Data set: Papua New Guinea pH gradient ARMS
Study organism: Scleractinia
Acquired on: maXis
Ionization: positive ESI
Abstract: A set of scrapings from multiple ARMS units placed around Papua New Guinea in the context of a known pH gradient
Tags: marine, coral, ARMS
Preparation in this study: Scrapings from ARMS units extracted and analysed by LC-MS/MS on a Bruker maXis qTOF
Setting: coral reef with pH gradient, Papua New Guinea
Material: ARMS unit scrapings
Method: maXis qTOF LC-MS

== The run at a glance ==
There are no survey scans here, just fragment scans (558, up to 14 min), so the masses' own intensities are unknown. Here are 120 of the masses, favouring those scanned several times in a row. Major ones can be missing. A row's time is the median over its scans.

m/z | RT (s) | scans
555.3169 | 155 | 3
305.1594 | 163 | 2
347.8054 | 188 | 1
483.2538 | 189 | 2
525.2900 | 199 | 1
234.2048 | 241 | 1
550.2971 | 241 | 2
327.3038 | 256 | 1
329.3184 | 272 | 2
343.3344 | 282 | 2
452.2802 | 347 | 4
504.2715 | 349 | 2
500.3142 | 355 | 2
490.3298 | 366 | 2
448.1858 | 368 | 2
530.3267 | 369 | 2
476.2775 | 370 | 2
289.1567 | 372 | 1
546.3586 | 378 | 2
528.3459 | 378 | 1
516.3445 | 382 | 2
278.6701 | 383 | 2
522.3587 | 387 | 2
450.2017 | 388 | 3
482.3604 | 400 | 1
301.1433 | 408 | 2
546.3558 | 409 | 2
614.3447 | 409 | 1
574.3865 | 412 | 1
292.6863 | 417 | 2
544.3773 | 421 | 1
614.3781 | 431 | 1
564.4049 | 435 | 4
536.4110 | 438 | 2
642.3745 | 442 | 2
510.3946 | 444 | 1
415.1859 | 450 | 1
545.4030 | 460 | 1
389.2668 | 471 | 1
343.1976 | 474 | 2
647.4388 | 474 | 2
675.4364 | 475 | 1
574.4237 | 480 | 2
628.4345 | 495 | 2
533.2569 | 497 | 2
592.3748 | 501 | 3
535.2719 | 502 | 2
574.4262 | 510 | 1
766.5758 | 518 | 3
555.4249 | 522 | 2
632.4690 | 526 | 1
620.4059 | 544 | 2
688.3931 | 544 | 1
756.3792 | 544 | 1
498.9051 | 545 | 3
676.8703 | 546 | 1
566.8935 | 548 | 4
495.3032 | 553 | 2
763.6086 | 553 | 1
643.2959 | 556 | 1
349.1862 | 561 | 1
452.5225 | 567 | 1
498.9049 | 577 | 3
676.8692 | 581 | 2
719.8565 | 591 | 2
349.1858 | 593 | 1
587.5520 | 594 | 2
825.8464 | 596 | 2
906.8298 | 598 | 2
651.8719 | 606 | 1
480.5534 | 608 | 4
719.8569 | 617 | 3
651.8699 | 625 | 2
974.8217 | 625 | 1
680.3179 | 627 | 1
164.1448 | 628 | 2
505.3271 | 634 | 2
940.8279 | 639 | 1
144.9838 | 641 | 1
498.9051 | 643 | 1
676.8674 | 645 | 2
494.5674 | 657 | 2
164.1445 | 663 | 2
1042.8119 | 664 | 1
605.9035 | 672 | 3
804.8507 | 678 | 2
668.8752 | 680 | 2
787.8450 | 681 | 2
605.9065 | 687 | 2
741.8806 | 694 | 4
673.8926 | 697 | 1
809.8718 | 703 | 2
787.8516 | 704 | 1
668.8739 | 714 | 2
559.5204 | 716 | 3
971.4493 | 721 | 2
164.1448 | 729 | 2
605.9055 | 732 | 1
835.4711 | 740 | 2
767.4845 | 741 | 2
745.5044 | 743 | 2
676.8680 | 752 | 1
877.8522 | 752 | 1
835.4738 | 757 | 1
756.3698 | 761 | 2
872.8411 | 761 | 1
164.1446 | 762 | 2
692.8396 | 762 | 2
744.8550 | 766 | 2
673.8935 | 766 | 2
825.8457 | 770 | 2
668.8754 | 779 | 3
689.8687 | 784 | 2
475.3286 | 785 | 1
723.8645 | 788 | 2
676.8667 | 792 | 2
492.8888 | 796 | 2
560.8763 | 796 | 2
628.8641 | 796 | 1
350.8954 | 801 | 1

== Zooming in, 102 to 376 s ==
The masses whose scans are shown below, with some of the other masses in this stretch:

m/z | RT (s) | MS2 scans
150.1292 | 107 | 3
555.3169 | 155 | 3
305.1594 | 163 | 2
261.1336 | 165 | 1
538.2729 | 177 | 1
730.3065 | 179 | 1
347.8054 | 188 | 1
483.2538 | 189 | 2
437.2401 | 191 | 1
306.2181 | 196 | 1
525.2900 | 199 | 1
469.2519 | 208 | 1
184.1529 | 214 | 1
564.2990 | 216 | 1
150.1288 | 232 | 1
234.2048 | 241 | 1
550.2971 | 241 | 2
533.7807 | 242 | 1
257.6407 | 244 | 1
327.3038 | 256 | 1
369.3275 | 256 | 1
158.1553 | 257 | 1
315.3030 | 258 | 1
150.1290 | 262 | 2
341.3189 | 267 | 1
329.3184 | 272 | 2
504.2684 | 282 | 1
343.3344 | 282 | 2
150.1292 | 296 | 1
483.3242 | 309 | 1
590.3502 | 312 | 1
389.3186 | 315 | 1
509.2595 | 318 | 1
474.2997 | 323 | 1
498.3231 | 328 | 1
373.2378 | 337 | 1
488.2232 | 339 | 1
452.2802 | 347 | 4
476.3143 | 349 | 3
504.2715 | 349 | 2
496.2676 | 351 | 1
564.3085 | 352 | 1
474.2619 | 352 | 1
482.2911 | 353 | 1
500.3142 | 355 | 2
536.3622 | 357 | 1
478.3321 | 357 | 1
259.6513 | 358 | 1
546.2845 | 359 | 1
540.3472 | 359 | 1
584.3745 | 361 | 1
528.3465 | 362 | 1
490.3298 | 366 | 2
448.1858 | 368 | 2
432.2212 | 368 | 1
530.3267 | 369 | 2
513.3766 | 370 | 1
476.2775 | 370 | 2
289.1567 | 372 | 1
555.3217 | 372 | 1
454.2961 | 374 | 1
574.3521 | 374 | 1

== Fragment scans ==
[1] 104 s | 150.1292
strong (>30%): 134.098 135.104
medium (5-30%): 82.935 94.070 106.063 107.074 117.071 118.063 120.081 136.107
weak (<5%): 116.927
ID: Best ion formula, uncertain: C10H16N+. A better scan would help confirm this. (p = 0.52)

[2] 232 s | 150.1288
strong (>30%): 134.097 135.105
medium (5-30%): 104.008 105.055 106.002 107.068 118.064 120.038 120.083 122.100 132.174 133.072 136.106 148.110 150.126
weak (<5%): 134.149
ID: Best ion formula, uncertain: C10H16N+. A better scan would help confirm this. (p = 0.74)

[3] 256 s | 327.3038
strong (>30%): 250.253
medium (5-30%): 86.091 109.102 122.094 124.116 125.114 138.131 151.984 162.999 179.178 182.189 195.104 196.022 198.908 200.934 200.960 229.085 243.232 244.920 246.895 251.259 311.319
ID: Best ion formula, uncertain: C19H39N2O2+. A better scan would help confirm this. Much of the strong signal is not assigned to this ion.

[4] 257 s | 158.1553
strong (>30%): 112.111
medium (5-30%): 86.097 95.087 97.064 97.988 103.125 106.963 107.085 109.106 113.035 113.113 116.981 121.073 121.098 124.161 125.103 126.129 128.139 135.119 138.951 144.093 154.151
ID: Precursor loses CH4O to 126.129. Best ion formula, uncertain: C9H20NO+. A better scan would help confirm this. Much of the strong signal is not assigned to this ion.

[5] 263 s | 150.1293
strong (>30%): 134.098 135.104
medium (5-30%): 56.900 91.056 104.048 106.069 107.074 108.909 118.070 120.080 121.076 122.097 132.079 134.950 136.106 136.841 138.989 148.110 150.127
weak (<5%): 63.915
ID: Precursor loses C2H4 to 122.097, C3H9N to 91.056. Ion formula C10H16N+; adduct and structure open. A better scan would help confirm this. (p = 0.97)

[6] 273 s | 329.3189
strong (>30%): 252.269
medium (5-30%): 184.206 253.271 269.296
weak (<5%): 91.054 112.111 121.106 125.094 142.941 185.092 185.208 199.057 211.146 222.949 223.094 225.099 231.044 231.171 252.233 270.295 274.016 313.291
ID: Precursor loses C2H4O2 to 269.296. Best ion formula, uncertain: C19H41N2O2+. A better scan would help confirm this. (p = 0.71)

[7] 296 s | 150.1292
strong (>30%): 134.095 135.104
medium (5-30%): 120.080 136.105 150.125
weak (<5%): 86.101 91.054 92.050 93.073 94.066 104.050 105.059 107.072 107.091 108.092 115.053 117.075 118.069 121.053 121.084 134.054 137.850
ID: Best ion formula, uncertain: C10H16N+. (p = 0.90)

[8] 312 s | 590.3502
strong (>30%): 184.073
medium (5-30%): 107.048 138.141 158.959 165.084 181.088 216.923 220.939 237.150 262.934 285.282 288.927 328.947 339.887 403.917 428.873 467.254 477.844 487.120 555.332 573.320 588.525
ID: Precursor loses NH3 to 573.320. Best ion formula, uncertain: C29H53NO9P+. A better scan would help confirm this.

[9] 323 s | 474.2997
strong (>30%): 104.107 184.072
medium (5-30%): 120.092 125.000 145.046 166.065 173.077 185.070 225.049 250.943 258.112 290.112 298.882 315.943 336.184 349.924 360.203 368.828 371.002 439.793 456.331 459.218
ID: Best ion formula, uncertain: C24H45NO6P+. A better scan would help confirm this. (p = 0.85)

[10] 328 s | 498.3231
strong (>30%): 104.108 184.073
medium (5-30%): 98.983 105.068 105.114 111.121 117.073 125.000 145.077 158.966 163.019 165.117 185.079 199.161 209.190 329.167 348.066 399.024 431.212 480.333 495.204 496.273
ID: Best ion formula, uncertain: C23H49NO8P+. A better scan would help confirm this. (p = 0.76)

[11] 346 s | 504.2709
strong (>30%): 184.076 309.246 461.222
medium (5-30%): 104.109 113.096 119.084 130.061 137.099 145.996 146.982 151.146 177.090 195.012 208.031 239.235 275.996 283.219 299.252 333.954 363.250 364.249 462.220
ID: Precursor loses C3H6 to 462.220, C2H8NO4P to 363.250. Best ion formula, uncertain: C22H44NNaO8P+. A better scan would help confirm this. (p = 0.76)

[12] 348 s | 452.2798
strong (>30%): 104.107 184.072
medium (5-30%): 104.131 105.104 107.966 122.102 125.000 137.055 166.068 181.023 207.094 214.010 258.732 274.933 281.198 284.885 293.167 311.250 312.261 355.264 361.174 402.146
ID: Assigned ions: 184.072 C5H15NO4P+, 181.023 C5H10O5P+, 104.107 C5H14NO+. Probably LPC 13:1, C21H42NO7P, as [M+H]+. (p = 0.83)

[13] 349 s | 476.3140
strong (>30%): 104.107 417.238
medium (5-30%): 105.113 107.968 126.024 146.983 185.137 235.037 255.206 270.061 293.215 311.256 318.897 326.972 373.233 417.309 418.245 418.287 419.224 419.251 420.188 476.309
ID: Precursor loses C3H9N to 417.238. Assigned ions: 419.251 C19H41NaO6P+, 417.309 C21H47NaO4P+, 417.238 C19H39NaO6P+, 104.107 C5H14NO+. A weak lead: LPC O-14:0, C22H48NO6P, [M+Na]+. (p = 0.67)

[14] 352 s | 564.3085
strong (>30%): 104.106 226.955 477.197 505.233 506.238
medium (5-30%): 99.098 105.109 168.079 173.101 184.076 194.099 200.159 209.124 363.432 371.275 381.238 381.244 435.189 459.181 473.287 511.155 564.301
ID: Precursor loses C3H9N to 505.233. A weak lead: LPC 20:5, C28H48NO7P, [M+Na]+. A better scan would help confirm this. (p = 0.61)

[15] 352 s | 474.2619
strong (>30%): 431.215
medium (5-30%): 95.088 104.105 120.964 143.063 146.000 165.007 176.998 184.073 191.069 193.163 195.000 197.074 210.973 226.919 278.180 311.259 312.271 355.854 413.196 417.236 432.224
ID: Elutes with scan 12, and together they fit one molecule, C21H42NO7P, as [M+H]+ there and [M+Na]+ here. Assigned product ions: 431.215 C19H37NaO7P+, 311.259 C19H35O3+, 146.000 C4H5NO3P+, 104.105 C5H14NO+. Probably LPE 16:1, C21H42NO7P, as [M+Na]+. (p = 0.75)

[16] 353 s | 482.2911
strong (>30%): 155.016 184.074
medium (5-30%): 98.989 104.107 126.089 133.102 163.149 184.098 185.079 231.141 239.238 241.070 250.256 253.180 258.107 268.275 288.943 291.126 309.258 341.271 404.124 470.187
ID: Precursor loses C2H8NO4P to 341.271. Best ion formula, uncertain: C22H45NO8P+. This ion alone may not settle the call. (p = 0.64)

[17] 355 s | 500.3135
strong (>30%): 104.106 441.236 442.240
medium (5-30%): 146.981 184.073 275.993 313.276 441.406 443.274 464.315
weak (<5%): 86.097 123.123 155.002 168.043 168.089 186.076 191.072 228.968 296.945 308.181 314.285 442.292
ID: Precursor loses C3H9N to 441.236. Fragment formulas: 441.236 C23H38O6P+, 314.285 C22H36N+, 104.106 C5H14NO+. A weak lead: LPC 18:3, C26H48NO7P, [M+H-H2O]+. (p = 0.58)

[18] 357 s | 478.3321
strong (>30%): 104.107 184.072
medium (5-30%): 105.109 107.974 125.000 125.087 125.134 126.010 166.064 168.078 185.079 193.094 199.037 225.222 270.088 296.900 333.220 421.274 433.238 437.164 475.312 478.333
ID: Assigned ions: 184.072 C5H15NO4P+, 125.000 C2H6O4P+, 104.107 C5H14NO+. A weak lead: LPC 16:0, C24H50NO7P, [M+H-H2O]+. (p = 0.69)

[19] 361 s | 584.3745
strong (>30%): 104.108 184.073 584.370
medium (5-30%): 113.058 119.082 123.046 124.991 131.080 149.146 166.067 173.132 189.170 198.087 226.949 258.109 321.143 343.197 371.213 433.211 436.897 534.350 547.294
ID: Assigned product ions: 113.058 C6H9O2+, 104.108 C5H14NO+. Best ion formula, uncertain: C31H55NO7P+.

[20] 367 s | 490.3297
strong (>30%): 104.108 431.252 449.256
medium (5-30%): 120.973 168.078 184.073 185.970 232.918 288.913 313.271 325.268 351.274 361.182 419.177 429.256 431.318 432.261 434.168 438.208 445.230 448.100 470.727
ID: Precursor loses C3H9N to 431.252. Best ion formula, uncertain: C23H50NNaO6P+. A better scan would help confirm this.

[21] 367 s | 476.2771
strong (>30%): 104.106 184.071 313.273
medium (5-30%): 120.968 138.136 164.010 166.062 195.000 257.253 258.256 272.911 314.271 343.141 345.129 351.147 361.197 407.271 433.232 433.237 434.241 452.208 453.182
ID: A weak lead: LPE 16:0, C21H44NO7P, [M+Na]+. A better scan would help confirm this. (p = 0.66)

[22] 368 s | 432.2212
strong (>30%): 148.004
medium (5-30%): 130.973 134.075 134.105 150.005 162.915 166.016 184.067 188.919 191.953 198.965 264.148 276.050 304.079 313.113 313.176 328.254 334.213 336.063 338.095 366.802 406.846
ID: A weak lead: FA 20:5 amide of taurine, C22H35NO4S, [M+Na]+. This ion alone may not settle the call. (p = 0.68)

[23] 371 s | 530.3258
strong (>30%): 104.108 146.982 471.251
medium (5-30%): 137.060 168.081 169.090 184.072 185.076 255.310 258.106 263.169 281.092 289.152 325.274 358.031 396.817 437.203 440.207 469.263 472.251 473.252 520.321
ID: Precursor loses C3H9N to 471.251. Fragments: 471.251 C22H41NaO7P+, 469.263 C23H43NaO6P+, 289.152 C12H27NaO4P+, 168.081 C12H10N+, 137.060 C8H9O2+, 104.108 C5H14NO+. Best ion formula, uncertain: C25H50NNaO7P+. (p = 0.58) Likely class: Glycerophospholipids.

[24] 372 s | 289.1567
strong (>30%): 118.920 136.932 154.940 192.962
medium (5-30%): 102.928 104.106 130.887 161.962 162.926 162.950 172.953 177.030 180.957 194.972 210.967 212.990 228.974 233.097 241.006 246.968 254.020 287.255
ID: Best ion formula, uncertain: C12H27NaO4P+. This ion alone may not settle the call. Much of the strong signal is not assigned to this ion.

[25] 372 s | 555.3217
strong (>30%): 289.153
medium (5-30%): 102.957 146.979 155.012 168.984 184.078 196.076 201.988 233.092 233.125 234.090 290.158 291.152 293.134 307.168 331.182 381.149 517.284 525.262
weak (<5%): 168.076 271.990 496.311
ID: Ion formula C24H54NaO8P2+; adduct and structure open. A better scan would help confirm this. (p = 0.92)

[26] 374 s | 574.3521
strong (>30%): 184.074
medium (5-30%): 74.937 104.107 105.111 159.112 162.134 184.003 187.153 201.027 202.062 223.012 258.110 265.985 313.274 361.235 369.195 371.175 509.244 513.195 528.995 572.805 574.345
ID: Fragments: 361.235 C22H33O4+, 313.274 C19H37O3+, 202.062 C8H13NO3P+, 104.107 C5H14NO+. Best ion formula, uncertain: C29H53NO8P+. (p = 0.61)

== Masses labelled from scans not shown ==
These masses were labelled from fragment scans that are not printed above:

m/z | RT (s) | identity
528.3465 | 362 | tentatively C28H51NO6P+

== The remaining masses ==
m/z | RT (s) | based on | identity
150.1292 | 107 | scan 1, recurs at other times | tentatively C10H16N+ (perhaps background, or a peak's tail)
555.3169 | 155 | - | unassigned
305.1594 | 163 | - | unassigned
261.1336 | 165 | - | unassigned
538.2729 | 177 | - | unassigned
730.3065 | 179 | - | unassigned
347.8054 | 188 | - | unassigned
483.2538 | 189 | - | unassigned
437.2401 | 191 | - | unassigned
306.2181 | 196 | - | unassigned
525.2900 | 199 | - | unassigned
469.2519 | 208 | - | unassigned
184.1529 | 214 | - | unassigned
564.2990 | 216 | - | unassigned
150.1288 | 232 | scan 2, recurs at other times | tentatively C10H16N+ (perhaps background, or a peak's tail)
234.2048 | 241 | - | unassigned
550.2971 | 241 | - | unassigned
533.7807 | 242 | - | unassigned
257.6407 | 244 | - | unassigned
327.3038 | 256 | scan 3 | tentatively C19H39N2O2+ (the spectrum may be mixed)
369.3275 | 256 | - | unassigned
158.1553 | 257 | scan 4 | tentatively C9H20NO+ (the spectrum may be mixed)
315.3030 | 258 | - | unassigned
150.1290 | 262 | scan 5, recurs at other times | probably C10H16N+ (perhaps background, or a peak's tail)
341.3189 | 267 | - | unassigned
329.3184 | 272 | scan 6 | tentatively C19H41N2O2+
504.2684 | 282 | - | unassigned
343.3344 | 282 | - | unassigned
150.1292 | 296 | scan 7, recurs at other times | tentatively C10H16N+ (perhaps background, or a peak's tail)
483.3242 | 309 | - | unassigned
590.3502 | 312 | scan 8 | tentatively C29H53NO9P+
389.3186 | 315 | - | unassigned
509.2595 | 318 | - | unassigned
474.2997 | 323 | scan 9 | tentatively C24H45NO6P+
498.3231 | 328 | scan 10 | tentatively C23H49NO8P+
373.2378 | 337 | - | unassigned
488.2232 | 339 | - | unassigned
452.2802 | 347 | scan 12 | likely LPC 13:1, C21H42NO7P [M+H]+
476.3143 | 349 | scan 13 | tentatively LPC O-14:0, C22H48NO6P [M+Na]+
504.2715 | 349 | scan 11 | tentatively C22H44NNaO8P+
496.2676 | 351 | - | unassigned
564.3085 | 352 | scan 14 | tentatively LPC 20:5, C28H48NO7P [M+Na]+
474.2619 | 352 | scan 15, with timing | probably [M+Na]+ of the molecule that gives 452.2802 (likely LPC 13:1)
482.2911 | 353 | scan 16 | tentatively C22H45NO8P+
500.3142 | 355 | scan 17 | tentatively LPC 18:3, C26H48NO7P [M+H-H2O]+
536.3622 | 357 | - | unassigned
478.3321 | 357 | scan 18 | tentatively LPC 16:0, C24H50NO7P [M+H-H2O]+
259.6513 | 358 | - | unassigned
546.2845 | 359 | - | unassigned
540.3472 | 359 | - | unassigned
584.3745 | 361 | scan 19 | tentatively C31H55NO7P+
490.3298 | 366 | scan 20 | tentatively C23H50NNaO6P+
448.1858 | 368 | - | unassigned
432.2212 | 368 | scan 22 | tentatively FA 20:5 amide of taurine, C22H35NO4S [M+Na]+
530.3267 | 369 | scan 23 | tentatively C25H50NNaO7P+
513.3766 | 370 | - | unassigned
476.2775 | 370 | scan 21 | tentatively LPE 16:0, C21H44NO7P [M+Na]+
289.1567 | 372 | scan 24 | tentatively C12H27NaO4P+ (the spectrum may be mixed)
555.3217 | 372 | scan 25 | probably C24H54NaO8P2+
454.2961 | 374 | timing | probably [M+H]+ of the molecule that gives 476.2775 (tentatively LPE 16:0)
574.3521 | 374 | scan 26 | tentatively C29H53NO8P+

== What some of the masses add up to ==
- At 347 s, 2 masses probably come from one molecule, likely LPC 13:1 (C21H42NO7P): 452.2802 [M+H]+ and 474.2619 [M+Na]+.
- At 370 s, 2 masses probably come from one molecule, tentatively LPE 16:0 (C21H44NO7P): 476.2775 [M+Na]+ and 454.2961 [M+H]+.